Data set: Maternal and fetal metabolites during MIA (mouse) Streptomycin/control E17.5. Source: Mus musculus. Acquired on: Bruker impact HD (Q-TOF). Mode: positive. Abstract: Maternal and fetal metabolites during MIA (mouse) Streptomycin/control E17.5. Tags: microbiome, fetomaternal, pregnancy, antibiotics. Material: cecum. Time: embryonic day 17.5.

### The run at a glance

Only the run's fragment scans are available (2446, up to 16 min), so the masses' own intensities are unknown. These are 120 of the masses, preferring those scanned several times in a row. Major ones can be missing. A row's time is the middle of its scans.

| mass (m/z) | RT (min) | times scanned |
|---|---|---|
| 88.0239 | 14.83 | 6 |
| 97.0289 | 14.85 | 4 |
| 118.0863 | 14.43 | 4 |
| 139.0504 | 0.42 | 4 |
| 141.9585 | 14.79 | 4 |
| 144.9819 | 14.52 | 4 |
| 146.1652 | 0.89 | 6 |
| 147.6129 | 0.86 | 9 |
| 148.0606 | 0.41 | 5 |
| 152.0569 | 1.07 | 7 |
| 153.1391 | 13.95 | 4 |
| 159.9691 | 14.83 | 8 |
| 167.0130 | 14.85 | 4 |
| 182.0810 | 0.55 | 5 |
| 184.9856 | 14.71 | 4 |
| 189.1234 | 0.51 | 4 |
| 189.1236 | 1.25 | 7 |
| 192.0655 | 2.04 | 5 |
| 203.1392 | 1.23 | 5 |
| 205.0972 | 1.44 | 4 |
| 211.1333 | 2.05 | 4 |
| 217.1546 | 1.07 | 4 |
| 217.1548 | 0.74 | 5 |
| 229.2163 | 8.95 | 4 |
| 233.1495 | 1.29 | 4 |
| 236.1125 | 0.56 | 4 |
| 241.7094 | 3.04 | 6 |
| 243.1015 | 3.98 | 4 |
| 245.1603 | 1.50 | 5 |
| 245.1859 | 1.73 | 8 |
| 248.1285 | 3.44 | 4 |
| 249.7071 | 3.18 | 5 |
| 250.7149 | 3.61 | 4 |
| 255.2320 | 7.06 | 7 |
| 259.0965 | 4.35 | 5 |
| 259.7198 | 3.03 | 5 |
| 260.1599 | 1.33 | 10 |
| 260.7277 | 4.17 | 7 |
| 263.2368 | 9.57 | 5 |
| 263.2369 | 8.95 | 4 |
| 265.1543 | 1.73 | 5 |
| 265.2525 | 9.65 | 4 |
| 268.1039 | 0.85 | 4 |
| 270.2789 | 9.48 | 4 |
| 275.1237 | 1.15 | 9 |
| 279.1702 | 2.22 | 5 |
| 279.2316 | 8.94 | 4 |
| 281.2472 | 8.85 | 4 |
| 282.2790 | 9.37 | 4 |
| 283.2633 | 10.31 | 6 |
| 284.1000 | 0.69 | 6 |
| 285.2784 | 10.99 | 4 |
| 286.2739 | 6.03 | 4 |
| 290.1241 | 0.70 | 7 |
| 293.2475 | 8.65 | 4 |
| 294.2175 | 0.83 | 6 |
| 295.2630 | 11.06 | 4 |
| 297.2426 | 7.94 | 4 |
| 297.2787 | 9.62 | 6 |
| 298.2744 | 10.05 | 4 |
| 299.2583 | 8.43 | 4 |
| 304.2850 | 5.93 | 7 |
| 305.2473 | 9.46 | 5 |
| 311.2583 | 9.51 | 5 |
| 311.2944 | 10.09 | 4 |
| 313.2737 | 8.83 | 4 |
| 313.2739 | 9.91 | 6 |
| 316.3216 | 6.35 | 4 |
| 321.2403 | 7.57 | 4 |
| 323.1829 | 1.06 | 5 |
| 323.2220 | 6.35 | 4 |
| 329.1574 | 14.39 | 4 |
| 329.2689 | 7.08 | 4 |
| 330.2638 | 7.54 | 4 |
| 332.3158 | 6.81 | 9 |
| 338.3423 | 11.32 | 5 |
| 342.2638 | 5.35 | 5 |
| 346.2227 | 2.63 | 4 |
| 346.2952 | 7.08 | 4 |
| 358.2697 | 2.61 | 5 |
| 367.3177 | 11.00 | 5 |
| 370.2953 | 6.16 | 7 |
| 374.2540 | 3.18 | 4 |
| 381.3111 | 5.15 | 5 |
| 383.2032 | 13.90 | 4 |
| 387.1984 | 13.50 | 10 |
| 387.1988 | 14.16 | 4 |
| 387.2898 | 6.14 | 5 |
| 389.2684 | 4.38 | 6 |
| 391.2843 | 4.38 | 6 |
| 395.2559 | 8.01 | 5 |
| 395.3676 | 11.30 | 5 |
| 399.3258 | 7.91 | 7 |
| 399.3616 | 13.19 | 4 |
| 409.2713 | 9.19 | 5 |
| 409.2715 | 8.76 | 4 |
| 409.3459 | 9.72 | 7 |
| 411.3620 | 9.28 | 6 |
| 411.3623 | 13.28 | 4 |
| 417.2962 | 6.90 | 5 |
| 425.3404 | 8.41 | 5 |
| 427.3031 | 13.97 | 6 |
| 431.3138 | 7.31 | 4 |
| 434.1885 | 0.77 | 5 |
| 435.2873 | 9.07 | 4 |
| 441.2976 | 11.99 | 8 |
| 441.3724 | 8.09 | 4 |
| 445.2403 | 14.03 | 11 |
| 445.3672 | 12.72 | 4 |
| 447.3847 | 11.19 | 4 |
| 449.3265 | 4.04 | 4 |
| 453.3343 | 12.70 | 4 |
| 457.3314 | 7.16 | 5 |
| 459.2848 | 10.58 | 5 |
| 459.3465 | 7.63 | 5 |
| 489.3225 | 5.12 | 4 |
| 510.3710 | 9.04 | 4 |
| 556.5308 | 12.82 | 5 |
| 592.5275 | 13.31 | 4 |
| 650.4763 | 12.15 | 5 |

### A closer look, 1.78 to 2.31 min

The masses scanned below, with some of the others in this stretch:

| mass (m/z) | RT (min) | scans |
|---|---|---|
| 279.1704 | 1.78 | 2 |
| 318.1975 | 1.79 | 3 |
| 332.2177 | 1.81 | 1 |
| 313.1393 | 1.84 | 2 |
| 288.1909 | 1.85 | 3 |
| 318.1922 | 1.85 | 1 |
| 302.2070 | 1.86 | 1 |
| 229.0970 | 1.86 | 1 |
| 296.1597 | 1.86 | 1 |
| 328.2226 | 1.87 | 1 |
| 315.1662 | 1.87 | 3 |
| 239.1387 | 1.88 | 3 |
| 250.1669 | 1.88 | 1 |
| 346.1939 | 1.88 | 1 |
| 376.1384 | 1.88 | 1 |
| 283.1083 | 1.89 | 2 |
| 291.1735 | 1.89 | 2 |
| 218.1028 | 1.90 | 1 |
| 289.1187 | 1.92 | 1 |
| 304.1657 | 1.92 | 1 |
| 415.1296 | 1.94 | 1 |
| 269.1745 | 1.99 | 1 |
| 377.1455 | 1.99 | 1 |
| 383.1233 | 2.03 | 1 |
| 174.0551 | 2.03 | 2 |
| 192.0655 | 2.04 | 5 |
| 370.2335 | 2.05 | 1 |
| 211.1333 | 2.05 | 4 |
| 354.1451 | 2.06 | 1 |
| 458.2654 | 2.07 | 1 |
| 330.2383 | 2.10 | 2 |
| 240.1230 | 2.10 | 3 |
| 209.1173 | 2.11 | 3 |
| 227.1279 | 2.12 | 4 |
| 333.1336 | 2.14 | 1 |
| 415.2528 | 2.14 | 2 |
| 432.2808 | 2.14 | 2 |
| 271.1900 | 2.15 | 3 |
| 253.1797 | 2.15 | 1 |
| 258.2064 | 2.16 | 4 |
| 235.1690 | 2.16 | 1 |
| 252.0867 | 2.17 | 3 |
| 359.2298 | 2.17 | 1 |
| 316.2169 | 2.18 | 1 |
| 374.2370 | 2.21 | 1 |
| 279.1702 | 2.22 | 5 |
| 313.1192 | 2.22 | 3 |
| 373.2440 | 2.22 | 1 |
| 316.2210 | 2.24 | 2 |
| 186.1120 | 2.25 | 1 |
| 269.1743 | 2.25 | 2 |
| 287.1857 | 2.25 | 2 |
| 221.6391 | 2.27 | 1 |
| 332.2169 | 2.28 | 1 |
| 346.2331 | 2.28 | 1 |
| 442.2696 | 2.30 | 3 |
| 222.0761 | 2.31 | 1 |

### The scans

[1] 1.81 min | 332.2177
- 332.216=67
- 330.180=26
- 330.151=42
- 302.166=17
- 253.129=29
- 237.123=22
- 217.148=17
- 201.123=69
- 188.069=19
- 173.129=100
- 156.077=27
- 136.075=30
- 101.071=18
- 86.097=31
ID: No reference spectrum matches. Formula: undetermined. Fragments with one fitting formula: 173.129 C8H17N2O2+, 156.077 C6H10N3O2+, 136.075 C8H10NO+, 101.071 C4H9N2O+. Often a marker: 136.075 (tyrosine immonium); isomers are possible.

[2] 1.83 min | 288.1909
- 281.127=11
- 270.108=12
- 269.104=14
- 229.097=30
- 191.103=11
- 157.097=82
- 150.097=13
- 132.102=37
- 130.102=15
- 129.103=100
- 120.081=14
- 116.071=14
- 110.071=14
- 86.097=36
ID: C13H26N3O4+; most likely C13H25N3O4 as [M+H]+. No structure assigned. This scan alone may not settle the call.
Ranked candidates for C13H25N3O4 [M+H]+: Val-Gly-Leu, CC(C)CC(NC(=O)CNC(=O)C(N)C(C)C)C(=O)O, p=0.04 | Val-Gly-Ile, CCC(C)C(NC(=O)CNC(=O)C(N)C(C)C)C(=O)O, p=0.03 | Gly-Val-Ile, CCC(C)C(NC(=O)C(NC(=O)CN)C(C)C)C(=O)O, p=0.03 | other, p=0.90
Fragment ions: 86.097 C5H12N+ | 110.071 C5H8N3+ | 116.071 C5H10NO2+ | 120.081 C8H10N+ | 129.103 C6H13N2O+ | 132.102 C6H14NO2+ | 157.097 C7H13N2O2+ | 191.103 C7H15N2O4+ (loss of C6H11N)

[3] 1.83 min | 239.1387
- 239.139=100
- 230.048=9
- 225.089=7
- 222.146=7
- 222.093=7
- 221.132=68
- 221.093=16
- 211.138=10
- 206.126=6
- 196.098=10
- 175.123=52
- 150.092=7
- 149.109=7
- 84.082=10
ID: Best ion formula, uncertain: C12H19N2O3+.

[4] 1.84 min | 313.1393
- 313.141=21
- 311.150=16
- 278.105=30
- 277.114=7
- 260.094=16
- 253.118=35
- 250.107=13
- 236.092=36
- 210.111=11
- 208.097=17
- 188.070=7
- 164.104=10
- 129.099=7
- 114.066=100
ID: Best ion formula, uncertain: C14H21N2O6+. This scan alone may not settle the call.

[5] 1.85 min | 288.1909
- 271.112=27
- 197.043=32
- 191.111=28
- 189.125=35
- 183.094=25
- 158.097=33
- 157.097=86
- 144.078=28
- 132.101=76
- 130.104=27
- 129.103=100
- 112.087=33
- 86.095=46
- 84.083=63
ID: Best ion formula, uncertain: C13H26N3O4+. This scan alone may not settle the call.

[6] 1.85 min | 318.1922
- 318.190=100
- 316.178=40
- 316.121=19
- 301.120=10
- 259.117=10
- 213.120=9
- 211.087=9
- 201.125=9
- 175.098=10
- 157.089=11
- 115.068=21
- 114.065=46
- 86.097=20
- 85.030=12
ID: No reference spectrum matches. Formula: undetermined. Fragments with one fitting formula: 86.097 C5H12N+. Often a marker: 86.097 (leucine or isoleucine immonium); isomers are possible.

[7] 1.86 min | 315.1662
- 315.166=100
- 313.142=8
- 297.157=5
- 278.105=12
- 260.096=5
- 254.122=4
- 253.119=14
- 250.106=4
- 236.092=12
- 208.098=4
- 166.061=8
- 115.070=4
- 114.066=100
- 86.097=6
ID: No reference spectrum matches. Formula candidates: C13H23N4O5+ 0.22. Fragments with one fitting formula: 114.066 C4H8N3O+, 86.097 C5H12N+.

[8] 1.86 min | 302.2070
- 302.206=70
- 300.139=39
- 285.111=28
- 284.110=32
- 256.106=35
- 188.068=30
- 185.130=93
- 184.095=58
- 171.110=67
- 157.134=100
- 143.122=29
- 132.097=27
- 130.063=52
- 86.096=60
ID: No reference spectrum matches. Formula: undetermined. Fragments with one fitting formula: 157.134 C8H17N2O+, 86.096 C5H12N+. Often a marker: 86.096 (leucine or isoleucine immonium); isomers are possible.

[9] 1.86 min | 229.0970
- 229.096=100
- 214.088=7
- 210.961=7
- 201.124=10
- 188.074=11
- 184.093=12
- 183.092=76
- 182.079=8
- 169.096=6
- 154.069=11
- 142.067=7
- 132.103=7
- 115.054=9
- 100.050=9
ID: C13H13N2O2+; most likely C13H12N2O2 as [M+H]+. No structure assigned.
Fragment ions: 115.054 C9H7+ | 183.092 C12H11N2+ (loss of CH2O2) | 229.096 C13H13N2O2+ precursor

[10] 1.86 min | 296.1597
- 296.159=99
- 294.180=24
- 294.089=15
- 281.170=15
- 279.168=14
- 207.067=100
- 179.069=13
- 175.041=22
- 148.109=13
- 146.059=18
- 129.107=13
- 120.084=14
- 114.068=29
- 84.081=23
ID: Best ion formula, uncertain: C14H22N3O4+. This spectrum alone may not be enough to confirm it.

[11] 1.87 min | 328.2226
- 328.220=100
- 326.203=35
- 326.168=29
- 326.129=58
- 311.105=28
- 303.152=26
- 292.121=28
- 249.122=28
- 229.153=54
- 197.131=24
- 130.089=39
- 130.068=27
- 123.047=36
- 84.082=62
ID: Best ion formula, uncertain: C16H30N3O4+. This spectrum alone may not be enough to confirm it.

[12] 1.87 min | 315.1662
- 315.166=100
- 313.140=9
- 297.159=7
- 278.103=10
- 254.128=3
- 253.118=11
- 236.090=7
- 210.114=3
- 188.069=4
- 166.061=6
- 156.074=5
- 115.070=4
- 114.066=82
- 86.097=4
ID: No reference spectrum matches. Formula candidates: C13H23N4O5+ 0.19. Fragments with one fitting formula: 114.066 C4H8N3O+, 86.097 C5H12N+.

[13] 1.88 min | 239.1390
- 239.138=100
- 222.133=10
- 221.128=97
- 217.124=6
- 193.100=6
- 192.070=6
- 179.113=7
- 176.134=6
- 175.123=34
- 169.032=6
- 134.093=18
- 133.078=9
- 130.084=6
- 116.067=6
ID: Ion formula C12H19N2O3+; adduct and structure open.
Fragment ions: 175.123 C11H15N2+ (loss of CH2O2 + H2O) | 221.128 C12H17N2O2+ (loss of H2O) | 239.138 C12H19N2O3+ precursor

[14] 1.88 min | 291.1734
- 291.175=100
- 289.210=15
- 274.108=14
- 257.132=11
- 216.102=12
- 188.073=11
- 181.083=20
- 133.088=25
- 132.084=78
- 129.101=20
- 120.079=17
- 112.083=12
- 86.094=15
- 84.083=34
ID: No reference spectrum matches. Formula: undetermined.

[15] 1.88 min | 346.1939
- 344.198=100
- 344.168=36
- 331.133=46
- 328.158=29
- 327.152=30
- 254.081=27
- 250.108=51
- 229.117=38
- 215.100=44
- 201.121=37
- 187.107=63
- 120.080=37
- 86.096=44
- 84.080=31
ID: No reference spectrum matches. Formula: undetermined. Fragments with one fitting formula: 86.096 C5H12N+. Often a marker: 86.096 (leucine or isoleucine immonium); isomers are possible.

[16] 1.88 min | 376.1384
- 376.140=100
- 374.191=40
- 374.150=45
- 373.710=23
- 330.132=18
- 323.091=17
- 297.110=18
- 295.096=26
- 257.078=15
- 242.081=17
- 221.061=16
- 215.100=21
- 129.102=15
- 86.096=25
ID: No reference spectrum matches. Formula: undetermined. Fragments with one fitting formula: 129.102 C6H13N2O+, 86.096 C5H12N+. Often a marker: 86.096 (leucine or isoleucine immonium); isomers are possible.

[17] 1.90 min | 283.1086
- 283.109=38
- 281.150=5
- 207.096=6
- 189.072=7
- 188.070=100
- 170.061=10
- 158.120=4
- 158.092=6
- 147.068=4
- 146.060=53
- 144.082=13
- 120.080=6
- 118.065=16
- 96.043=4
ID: Ion formula C16H15N2O3+; adduct and structure open.
Ranked candidates for C16H15N2O3 [M]+: O=C(O)C(Cc1c[nH]c2ccccc12)[n+]1cccc(O)c1 (in silico), p=0.23 | other, p=0.77
Fragment ions: 118.065 C8H8N+ | 146.060 C9H8NO+ | 170.061 C11H8NO+ | 188.070 C11H10NO2+ (loss of C5H5NO) | 283.109 C16H15N2O3+ precursor

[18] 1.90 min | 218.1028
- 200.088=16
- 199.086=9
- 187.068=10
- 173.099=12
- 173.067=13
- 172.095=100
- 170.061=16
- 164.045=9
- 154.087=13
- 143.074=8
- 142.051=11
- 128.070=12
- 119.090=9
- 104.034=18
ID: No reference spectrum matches. Formula: undetermined. Losses from the precursor: CH2O2 + H2O to 154.087. Fragments with one fitting formula: 154.087 C8H12NO2+, 104.034 C3H6NO3+.

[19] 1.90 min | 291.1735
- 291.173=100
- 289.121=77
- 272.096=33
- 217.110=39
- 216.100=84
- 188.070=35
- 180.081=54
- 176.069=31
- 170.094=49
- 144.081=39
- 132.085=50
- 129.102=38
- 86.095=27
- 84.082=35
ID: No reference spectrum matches. Formula: undetermined.

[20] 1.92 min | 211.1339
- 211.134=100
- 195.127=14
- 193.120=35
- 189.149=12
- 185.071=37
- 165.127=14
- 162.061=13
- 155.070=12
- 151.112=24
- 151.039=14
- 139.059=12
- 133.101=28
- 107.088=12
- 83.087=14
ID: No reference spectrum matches. Formula: undetermined. Fragments with one fitting formula: 165.127 C11H17O+, 155.070 C8H11O3+, 151.112 C10H15O+, 133.101 C10H13+.

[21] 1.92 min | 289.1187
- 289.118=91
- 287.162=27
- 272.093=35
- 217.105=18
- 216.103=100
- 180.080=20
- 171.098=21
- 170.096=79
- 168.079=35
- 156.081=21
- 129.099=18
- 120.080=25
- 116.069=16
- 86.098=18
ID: Best ion formula, uncertain: C15H17N2O4+.

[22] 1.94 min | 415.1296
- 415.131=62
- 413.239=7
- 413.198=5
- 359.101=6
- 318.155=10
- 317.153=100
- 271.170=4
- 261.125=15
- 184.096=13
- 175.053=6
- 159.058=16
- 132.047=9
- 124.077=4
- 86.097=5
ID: Likely CCC(=O)SCCNC(=O)CCNC(=O)C(O)C(C)(C)COP(=O)(O)O (C14H27N2O8PS, [M+H]+). Class: Carboxylic acids and derivatives.
Ranked candidates for C14H27N2O8PS [M+H]+: CCC(=O)SCCNC(=O)CCNC(=O)C(O)C(C)(C)COP(=O)(O)O, p=0.71 | other, p=0.29
Fragment ions: 86.097 C5H12N+ | 132.047 C5H10NOS+ | 175.053 C6H11N2O2S+ | 261.125 C12H22O4P+ | 317.153 C14H25N2O4S+ (loss of H3PO4) | 415.131 C14H28N2O8PS+ precursor

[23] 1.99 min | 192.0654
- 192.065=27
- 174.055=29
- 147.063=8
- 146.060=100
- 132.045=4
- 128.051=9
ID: Ion formula C10H10NO3+; adduct and structure open. Class: Indoles and derivatives.
Fragment ions: 146.060 C9H8NO+ (loss of CH2O2) | 174.055 C10H8NO2+ (loss of H2O) | 192.065 C10H10NO3+ precursor

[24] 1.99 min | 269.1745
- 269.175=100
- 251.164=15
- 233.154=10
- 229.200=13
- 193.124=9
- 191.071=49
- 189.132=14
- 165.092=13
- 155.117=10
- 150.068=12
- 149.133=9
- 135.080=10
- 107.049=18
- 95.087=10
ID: Ion formula C15H25O4+; adduct and structure open. This scan alone may not settle the call.

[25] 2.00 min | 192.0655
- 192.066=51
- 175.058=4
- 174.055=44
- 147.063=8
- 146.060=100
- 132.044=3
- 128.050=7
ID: Ion formula C10H10NO3+; adduct and structure open. Class: Indoles and derivatives.
Fragment ions: 128.050 C9H6N+ (loss of CH2O2 + H2O) | 146.060 C9H8NO+ (loss of CH2O2) | 174.055 C10H8NO2+ (loss of H2O) | 192.066 C10H10NO3+ precursor

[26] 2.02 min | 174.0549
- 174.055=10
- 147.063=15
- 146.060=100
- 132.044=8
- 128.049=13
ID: C10H8NO2+; most likely C10H7NO2 as [M+H]+. No structure assigned.
Ranked candidates for C10H7NO2 [M+H]+: 2-quinolinecarboxylic acid, O=C(O)c1ccc2ccccc2n1, p=0.31 | other, p=0.69
Fragment ions: 128.049 C9H6N+ (loss of CH2O2) | 132.044 C8H6NO+ (loss of C2H2O) | 146.060 C9H8NO+ (loss of CO) | 174.055 C10H8NO2+ precursor

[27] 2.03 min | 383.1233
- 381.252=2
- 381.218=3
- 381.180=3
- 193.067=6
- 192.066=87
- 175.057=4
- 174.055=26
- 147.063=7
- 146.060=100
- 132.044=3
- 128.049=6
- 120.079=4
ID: Ion formula C20H19N2O6+; adduct and structure open. Class: Indoles and derivatives.
Fragment ions: 128.049 C9H6N+ | 146.060 C9H8NO+ | 174.055 C10H8NO2+ | 192.066 C10H10NO3+

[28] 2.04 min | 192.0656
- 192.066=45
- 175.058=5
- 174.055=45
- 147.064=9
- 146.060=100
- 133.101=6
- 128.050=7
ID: Ion formula C10H10NO3+; adduct and structure open. Class: Indoles and derivatives.
Fragment ions: 128.050 C9H6N+ (loss of CH2O2 + H2O) | 146.060 C9H8NO+ (loss of CH2O2) | 174.055 C10H8NO2+ (loss of H2O) | 192.066 C10H10NO3+ precursor

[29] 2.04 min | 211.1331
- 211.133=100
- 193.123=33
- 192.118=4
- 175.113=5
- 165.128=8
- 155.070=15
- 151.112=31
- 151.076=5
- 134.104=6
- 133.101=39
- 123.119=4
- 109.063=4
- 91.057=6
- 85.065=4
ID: Level 3: C12H18O3 | [M+H]+ | Jasmonic acid or isomer | CCC=CCC1C(=O)CCC1CC(=O)O. Belongs to Fatty Acyls.
Fragment ions: 85.065 C5H9O+ | 133.101 C10H13+ (loss of C2H6O3) | 151.076 C9H11O2+ (loss of C3H8O) | 151.112 C10H15O+ (loss of C2H4O2) | 155.070 C8H11O3+ (loss of C4H8) | 165.128 C11H17O+ (loss of CH2O2) | 193.123 C12H17O2+ (loss of H2O) | 211.133 C12H19O3+ precursor

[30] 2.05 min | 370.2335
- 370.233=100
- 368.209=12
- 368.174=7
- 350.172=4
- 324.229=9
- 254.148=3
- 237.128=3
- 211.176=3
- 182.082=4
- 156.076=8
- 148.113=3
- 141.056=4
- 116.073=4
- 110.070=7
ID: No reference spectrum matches. Formula: undetermined. Losses from the precursor: CH2O2 to 324.229. Fragments with one fitting formula: 148.113 C10H14N+.

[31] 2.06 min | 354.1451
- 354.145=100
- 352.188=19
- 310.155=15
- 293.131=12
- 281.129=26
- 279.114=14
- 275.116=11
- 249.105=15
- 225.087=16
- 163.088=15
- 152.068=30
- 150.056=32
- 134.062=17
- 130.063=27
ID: C19H20N3O4+; most likely C19H19N3O4 as [M+H]+. No structure assigned.

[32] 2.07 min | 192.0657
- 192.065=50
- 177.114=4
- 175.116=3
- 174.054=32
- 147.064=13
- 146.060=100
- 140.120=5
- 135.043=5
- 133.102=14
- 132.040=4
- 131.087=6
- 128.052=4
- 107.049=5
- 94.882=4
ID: C10H10NO3+; most likely C10H9NO3 as [M+H]+. No structure assigned. This scan alone may not settle the call.
Ranked candidates for C10H9NO3 [M+H]+: (2-oxo-2,3-dihydro-1H-indol-3-yl)acetic acid, O=C(O)CC1C(O)=Nc2ccccc21, p=0.35 | other, p=0.65
Fragment ions: 107.049 C7H7O+ (loss of C3H3NO2) | 146.060 C9H8NO+ (loss of CH2O2) | 174.054 C10H8NO2+ (loss of H2O) | 192.065 C10H10NO3+ precursor

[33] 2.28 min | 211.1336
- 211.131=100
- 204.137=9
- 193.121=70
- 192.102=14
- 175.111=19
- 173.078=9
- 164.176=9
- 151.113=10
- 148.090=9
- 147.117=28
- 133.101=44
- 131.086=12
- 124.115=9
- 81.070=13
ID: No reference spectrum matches. Formula: undetermined. Losses from the precursor: C2H4O2 to 151.113, CH2O2 + H2O to 147.117. Fragments with one fitting formula: 147.117 C11H15+, 133.101 C10H13+, 81.070 C6H9+.

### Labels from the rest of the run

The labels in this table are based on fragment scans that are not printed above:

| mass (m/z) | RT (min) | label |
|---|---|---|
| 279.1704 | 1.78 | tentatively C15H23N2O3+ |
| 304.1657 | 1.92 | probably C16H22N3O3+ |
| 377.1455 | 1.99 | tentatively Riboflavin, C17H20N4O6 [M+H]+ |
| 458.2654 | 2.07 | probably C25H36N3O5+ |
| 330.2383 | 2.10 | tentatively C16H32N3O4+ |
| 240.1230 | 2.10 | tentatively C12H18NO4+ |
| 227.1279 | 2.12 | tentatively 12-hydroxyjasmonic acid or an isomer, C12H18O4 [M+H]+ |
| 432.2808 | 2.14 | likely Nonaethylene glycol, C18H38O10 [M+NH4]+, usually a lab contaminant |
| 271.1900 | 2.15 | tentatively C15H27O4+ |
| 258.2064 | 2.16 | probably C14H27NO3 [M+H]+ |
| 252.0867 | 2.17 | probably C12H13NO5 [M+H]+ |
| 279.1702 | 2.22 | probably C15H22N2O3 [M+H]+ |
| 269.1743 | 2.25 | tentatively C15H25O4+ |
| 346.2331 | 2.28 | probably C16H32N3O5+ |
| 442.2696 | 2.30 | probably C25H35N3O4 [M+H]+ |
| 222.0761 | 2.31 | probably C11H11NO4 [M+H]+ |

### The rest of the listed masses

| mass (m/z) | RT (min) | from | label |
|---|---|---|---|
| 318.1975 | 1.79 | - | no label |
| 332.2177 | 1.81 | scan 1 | no label |
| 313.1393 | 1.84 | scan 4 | tentatively C14H21N2O6+ |
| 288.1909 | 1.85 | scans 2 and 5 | probably C13H25N3O4 [M+H]+ |
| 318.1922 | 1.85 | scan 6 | no label |
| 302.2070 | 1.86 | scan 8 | no label |
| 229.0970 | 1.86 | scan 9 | probably C13H12N2O2 [M+H]+ |
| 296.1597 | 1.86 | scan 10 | tentatively C14H22N3O4+ |
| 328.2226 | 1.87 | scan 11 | tentatively C16H30N3O4+ |
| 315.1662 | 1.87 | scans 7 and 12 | no label |
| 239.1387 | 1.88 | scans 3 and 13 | tentatively C12H19N2O3+ |
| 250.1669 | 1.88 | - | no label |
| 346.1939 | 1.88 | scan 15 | no label |
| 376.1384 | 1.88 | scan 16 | no label |
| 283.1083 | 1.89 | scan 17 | C16H15N2O3+ |
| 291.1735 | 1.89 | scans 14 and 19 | no label |
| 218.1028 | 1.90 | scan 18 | no label |
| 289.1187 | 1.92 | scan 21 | tentatively C15H17N2O4+ |
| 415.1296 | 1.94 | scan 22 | likely CCC(=O)SCCNC(=O)CCNC(=O)C(O)C(C)(C)COP(=O)(O)O, C14H27N2O8PS [M+H]+ |
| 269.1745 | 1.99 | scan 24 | probably C15H25O4+ |
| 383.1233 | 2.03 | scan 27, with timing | probably [2M+H]+ of the molecule that gives 192.0655 (C10H9NO3) |
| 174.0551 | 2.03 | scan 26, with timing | probably [M+H-H2O]+ of the molecule that gives 192.0655 (C10H9NO3) |
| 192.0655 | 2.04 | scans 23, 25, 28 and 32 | probably C10H9NO3 [M+H]+ |
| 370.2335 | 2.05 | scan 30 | no label |
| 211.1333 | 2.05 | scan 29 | tentatively Jasmonic acid or an isomer, C12H18O3 [M+H]+ |
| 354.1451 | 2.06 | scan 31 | probably C19H19N3O4 [M+H]+ |
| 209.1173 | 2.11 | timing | probably [M+H-H2O]+ of the molecule that gives 227.1279 (tentatively 12-hydroxyjasmonic acid or an isomer) |
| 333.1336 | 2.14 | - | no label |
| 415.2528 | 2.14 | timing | probably [M+H]+ of the molecule that gives 432.2808 (likely Nonaethylene glycol), usually a lab contaminant |
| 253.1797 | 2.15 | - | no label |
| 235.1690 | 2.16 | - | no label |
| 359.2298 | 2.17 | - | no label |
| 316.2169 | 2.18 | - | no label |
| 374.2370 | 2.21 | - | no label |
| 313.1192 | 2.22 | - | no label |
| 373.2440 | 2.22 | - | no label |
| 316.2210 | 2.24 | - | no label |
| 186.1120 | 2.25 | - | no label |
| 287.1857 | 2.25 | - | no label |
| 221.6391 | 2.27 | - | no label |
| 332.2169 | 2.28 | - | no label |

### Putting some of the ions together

- At 2.04 min, 3 masses probably come from one molecule, C10H9NO3: 192.0655 [M+H]+, 174.0551 [M+H-H2O]+ and 383.1233 [2M+H]+.
- At 2.12 min, 2 masses probably come from one molecule, tentatively 12-hydroxyjasmonic acid or an isomer (C12H18O4): 227.1279 [M+H]+ and 209.1173 [M+H-H2O]+.
- At 2.14 min, 2 masses probably come from one molecule, likely Nonaethylene glycol (C18H38O10), usually a lab contaminant: 432.2808 [M+NH4]+ and 415.2528 [M+H]+.